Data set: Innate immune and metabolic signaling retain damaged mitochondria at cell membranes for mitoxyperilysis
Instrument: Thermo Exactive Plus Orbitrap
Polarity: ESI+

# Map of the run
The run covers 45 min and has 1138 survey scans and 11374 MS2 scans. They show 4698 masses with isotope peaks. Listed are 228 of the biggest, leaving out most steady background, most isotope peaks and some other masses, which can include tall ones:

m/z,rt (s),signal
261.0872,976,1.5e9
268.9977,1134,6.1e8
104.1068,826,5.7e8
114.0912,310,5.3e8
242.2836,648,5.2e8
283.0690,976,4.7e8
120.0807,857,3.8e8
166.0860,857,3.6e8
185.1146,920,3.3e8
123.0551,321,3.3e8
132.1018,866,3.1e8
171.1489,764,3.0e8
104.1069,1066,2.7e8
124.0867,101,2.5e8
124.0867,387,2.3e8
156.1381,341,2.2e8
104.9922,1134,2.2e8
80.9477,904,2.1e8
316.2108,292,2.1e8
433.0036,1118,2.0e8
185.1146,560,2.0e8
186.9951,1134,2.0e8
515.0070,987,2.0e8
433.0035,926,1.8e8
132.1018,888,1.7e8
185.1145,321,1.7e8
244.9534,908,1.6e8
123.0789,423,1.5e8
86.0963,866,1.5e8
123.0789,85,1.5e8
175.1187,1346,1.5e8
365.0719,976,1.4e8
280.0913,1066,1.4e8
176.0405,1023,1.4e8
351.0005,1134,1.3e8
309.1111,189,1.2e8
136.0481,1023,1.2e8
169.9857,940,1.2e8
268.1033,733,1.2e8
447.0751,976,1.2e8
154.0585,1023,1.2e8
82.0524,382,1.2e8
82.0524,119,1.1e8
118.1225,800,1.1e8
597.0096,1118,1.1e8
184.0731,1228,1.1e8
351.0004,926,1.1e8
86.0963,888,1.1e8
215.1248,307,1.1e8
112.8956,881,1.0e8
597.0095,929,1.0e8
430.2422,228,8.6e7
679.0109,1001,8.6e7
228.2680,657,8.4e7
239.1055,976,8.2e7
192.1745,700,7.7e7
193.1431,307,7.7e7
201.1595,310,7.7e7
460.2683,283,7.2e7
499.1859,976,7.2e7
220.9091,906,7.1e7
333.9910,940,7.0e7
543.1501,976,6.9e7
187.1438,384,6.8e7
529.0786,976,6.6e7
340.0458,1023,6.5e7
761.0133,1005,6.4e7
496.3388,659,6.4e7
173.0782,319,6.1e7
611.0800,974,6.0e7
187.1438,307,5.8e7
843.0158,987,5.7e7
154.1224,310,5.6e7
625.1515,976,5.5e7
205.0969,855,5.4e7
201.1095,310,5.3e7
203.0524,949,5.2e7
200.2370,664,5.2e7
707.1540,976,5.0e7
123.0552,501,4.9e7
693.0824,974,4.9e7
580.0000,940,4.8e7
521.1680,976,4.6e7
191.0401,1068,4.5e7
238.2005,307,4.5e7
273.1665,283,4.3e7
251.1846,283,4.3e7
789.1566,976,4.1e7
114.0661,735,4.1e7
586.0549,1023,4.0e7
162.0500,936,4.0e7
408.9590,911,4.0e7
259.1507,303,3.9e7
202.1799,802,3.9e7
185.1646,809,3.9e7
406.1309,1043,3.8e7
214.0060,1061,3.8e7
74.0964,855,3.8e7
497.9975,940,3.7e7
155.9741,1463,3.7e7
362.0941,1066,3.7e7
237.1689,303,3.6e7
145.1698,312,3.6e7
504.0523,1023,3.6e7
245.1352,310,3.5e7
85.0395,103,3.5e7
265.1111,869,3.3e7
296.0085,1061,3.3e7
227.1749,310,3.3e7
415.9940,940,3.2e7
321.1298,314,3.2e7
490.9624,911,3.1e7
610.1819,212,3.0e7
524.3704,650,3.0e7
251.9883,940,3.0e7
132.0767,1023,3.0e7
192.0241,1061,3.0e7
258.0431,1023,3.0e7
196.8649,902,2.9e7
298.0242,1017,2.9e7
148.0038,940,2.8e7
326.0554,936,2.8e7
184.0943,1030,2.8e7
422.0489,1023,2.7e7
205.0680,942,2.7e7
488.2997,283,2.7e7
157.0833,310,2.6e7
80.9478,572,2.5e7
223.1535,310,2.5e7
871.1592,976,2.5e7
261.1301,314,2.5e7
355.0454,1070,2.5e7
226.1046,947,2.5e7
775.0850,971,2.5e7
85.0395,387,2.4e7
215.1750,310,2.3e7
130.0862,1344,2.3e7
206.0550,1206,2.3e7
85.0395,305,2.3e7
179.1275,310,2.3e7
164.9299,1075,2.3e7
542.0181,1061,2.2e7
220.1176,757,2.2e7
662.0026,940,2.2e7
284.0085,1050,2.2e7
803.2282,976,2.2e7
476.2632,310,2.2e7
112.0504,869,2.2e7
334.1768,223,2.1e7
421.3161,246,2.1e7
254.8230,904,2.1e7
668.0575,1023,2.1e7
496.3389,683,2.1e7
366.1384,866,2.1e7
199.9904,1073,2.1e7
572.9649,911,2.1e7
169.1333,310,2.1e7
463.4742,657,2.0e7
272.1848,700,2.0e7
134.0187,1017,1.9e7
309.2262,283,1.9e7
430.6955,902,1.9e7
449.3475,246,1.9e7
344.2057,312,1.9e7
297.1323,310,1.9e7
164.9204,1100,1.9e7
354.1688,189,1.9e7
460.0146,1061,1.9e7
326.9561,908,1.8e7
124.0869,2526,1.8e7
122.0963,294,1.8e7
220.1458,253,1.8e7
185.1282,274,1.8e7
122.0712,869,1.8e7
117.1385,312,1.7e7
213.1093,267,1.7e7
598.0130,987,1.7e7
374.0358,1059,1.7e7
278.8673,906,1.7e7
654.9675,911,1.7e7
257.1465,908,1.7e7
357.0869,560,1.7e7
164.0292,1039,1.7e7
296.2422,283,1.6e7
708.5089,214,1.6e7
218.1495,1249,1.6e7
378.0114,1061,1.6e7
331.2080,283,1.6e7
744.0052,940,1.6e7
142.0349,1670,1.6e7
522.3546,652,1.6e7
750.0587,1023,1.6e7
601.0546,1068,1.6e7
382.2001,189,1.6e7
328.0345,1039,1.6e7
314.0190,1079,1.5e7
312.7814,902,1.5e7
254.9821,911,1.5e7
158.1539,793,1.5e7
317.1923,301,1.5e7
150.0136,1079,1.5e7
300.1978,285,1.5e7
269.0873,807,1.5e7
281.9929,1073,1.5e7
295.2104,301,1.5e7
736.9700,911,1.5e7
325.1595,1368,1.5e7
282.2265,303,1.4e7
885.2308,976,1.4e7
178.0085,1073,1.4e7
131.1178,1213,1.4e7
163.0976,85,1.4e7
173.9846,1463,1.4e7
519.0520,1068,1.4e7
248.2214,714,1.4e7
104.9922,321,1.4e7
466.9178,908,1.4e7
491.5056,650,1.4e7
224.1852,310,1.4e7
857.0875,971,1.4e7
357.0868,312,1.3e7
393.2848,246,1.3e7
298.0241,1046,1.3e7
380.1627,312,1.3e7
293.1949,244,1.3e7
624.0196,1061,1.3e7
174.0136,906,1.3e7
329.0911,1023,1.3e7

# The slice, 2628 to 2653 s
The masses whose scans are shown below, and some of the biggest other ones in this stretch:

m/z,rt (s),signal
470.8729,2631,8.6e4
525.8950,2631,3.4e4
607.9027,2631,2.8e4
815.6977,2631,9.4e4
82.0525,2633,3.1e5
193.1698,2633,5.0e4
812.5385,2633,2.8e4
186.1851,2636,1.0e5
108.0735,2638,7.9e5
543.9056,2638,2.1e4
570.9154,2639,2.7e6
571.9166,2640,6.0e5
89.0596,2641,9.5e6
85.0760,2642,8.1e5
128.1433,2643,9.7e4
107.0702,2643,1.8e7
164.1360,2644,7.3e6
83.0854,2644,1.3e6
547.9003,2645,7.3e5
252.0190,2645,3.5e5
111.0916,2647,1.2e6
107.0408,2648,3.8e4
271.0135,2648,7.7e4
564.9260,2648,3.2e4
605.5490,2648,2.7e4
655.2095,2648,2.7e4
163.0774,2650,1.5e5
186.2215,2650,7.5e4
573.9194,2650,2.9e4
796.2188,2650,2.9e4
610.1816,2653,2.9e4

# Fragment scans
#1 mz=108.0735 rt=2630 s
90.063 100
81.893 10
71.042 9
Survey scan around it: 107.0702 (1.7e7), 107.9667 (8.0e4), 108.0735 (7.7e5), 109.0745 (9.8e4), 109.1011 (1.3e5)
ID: Best ion formula, uncertain: C4H11O3+. The selected precursor is its M+1 isotope peak.

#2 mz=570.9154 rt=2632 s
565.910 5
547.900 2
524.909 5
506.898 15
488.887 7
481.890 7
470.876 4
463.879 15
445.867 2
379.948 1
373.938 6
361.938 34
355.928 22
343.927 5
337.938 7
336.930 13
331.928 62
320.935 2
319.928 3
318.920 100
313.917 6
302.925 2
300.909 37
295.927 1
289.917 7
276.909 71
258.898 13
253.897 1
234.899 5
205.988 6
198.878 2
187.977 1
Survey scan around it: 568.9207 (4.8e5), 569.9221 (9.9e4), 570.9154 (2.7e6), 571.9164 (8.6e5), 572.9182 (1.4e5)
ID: Likely inorganic or metal-containing ion. Confidence 0.80.

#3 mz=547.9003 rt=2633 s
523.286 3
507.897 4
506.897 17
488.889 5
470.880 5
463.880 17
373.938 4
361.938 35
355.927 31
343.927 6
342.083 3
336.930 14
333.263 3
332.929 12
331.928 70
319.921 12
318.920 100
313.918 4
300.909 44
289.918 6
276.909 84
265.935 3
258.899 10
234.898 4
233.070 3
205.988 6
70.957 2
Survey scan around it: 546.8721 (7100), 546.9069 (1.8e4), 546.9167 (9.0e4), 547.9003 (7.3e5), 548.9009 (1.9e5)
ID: Likely inorganic or metal-containing ion. Confidence 0.80.

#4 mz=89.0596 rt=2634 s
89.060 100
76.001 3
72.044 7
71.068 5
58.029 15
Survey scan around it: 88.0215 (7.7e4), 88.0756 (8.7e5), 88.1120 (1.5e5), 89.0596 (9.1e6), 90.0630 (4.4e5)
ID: Best ion formula, uncertain: C4H9O2+. Possibly formed in the source.

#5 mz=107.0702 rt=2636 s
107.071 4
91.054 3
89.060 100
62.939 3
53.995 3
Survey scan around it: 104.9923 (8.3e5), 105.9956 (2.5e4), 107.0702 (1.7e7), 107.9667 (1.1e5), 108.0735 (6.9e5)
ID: Ion C4H11O3+, likely [M+H]+ of C4H10O3; structure open. Confidence 0.77.
Fragment ions: 107.071: C4H11O3+ precursor; 89.060: C4H9O2+ (H2O lost)

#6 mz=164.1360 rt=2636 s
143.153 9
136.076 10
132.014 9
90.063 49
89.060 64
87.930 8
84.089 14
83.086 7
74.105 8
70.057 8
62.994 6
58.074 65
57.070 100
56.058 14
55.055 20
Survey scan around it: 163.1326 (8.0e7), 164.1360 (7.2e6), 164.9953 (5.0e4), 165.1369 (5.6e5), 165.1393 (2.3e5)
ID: No confident formula. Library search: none.

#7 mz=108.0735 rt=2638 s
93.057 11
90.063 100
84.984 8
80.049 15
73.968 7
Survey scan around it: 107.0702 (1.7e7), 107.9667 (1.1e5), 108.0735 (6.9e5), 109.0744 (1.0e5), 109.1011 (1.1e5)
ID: Best ion formula, uncertain: C4H11O3+. The selected precursor is its M+1 isotope peak.

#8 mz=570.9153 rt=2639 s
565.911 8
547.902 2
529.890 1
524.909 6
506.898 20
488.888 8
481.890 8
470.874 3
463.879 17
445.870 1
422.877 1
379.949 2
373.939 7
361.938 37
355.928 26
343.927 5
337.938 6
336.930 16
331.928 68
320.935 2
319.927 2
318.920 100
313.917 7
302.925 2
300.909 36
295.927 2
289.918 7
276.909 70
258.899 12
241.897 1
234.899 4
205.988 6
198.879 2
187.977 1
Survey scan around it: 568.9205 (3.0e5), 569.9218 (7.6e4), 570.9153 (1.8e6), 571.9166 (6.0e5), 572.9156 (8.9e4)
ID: Likely inorganic or metal-containing ion. Confidence 0.80.

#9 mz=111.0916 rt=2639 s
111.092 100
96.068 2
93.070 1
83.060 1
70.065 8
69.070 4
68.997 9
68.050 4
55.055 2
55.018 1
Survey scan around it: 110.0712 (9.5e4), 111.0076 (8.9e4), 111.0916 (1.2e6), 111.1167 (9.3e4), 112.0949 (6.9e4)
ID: Composition C6H11N2+; not identified further. Confidence 0.97.
Fragment ions: 111.092: C6H11N2+ precursor; 83.060: C4H7N2+ (C2H4 lost); 70.065: C4H8N+ (C2H3N lost); 69.070: C5H9+ (CH2N2 lost); 68.050: C4H6N+ (C2H5N lost); 55.055: C4H7+ (C2H4N2 lost)

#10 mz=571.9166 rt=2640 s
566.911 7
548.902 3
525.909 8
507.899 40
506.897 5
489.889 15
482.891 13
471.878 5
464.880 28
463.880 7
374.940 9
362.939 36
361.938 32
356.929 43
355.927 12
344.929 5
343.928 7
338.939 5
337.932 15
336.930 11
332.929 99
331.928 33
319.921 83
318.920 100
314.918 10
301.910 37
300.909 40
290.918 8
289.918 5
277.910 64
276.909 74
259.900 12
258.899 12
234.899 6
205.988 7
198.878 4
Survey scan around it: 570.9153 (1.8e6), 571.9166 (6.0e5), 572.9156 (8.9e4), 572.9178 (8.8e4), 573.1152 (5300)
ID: Likely inorganic or metal-containing ion. Confidence 0.80.

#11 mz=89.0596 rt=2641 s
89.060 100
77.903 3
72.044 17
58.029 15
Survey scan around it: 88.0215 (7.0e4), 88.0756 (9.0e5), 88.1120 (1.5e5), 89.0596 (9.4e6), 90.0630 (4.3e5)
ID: Best ion formula, uncertain: C4H9O2+.

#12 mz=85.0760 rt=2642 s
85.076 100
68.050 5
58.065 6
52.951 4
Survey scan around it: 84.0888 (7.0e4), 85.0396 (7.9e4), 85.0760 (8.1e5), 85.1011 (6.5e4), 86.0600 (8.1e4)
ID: Ion C4H9N2+, likely [M+H]+ of C4H8N2; structure open. Confidence 0.83.
Fragment ions: 85.076: C4H9N2+ precursor; 68.050: C4H6N+ (NH3 lost); 58.065: C3H8N+ (HCN lost)

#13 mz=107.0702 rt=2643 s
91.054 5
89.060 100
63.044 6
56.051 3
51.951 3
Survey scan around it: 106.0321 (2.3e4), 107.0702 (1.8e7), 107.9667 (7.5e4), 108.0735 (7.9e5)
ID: Likely Diethylene glycol, OCCOCCO (C4H10O3, [M+H]+). Confidence 0.71. Class: Organooxygen compounds.
Ranked candidates for C4H10O3 [M+H]+: 0.71 Diethylene glycol, OCCOCCO; 0.29 something else
Fragment ions: 89.060: C4H9O2+ (H2O lost); 63.044: C2H7O2+ (C2H4O lost)

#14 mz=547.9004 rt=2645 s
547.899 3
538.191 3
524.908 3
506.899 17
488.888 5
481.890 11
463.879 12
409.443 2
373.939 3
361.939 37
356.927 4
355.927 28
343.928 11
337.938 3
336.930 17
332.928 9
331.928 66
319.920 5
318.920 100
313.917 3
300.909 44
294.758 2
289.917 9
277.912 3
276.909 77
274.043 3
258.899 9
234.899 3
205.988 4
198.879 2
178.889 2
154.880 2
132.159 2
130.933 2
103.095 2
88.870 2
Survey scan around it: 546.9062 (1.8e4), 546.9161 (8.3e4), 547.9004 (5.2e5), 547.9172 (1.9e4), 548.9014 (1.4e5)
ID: Likely inorganic or metal-containing ion. Confidence 0.80.

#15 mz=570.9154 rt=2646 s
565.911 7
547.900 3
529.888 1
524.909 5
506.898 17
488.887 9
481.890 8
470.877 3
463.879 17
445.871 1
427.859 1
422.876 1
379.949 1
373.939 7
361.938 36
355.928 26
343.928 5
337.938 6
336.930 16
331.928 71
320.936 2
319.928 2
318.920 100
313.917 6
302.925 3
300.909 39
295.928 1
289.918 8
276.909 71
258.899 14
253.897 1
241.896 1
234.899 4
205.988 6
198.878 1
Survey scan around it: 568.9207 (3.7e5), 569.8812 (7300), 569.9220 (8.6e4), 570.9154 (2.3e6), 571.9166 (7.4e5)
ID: Likely inorganic or metal-containing ion. Confidence 0.80.

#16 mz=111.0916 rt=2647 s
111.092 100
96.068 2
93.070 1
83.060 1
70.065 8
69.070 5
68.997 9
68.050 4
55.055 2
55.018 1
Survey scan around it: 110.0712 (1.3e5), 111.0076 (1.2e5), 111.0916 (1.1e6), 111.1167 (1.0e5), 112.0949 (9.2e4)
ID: Composition C6H11N2+; not identified further. Confidence 0.97.
Fragment ions: 111.092: C6H11N2+ precursor; 83.060: C4H7N2+ (C2H4 lost); 70.065: C4H8N+ (C2H3N lost); 69.070: C5H9+ (CH2N2 lost); 68.050: C4H6N+ (C2H5N lost); 55.055: C4H7+ (C2H4N2 lost)

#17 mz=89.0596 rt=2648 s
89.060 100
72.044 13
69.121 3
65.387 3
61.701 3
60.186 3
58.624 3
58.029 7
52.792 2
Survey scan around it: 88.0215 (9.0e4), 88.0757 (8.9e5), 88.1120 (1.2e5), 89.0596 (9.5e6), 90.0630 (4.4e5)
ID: Composition C4H9O2+; not identified further. Possibly formed in the source.

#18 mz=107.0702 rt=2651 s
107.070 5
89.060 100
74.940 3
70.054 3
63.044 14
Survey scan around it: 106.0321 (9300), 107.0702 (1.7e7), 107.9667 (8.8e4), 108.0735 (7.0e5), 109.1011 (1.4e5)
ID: Composition C4H11O3+; not identified further. Confidence 1.00.
Ranked candidates for C4H10O3 [M+H]+: 0.11 Diethylene glycol, OCCOCCO; 0.07 1,2,4-Butanetriol, OCCC(O)CO; 0.82 something else
Fragment ions: 107.070: C4H11O3+ precursor; 89.060: C4H9O2+ (H2O lost); 63.044: C2H7O2+ (C2H4O lost)

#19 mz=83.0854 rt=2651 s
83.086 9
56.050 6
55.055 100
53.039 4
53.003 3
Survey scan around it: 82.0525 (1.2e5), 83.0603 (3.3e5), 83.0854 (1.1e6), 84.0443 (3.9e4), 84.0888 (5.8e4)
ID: Composition C6H11+; not identified further. Confidence 0.99.
Fragment ions: 83.086: C6H11+ precursor; 55.055: C4H7+ (C2H4 lost)

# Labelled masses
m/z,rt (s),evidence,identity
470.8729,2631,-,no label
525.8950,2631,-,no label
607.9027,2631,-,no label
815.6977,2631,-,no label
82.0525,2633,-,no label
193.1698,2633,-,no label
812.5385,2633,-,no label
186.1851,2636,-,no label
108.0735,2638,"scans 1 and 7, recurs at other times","perhaps an isotope peak of C4H11O3+ (perhaps background, or a peak's tail)"
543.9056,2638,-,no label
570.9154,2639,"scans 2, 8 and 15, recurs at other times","probably an inorganic or metal-containing ion (perhaps background, or a peak's tail)"
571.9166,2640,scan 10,probably an inorganic or metal-containing ion
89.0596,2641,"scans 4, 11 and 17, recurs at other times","tentatively C4H9O2+ (perhaps background, or a peak's tail)"
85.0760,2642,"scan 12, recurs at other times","probably C4H8N2 [M+H]+ (perhaps background, or a peak's tail)"
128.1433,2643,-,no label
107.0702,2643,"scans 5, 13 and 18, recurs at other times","likely Diethylene glycol, C4H10O3 [M+H]+, usually a lab contaminant (perhaps background, or a peak's tail)"
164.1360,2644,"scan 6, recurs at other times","no label (perhaps background, or a peak's tail)"
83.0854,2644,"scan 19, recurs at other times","C6H11+ (perhaps background, or a peak's tail)"
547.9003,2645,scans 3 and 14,probably an inorganic or metal-containing ion
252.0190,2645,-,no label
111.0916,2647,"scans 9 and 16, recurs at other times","C6H11N2+ (perhaps background, or a peak's tail)"
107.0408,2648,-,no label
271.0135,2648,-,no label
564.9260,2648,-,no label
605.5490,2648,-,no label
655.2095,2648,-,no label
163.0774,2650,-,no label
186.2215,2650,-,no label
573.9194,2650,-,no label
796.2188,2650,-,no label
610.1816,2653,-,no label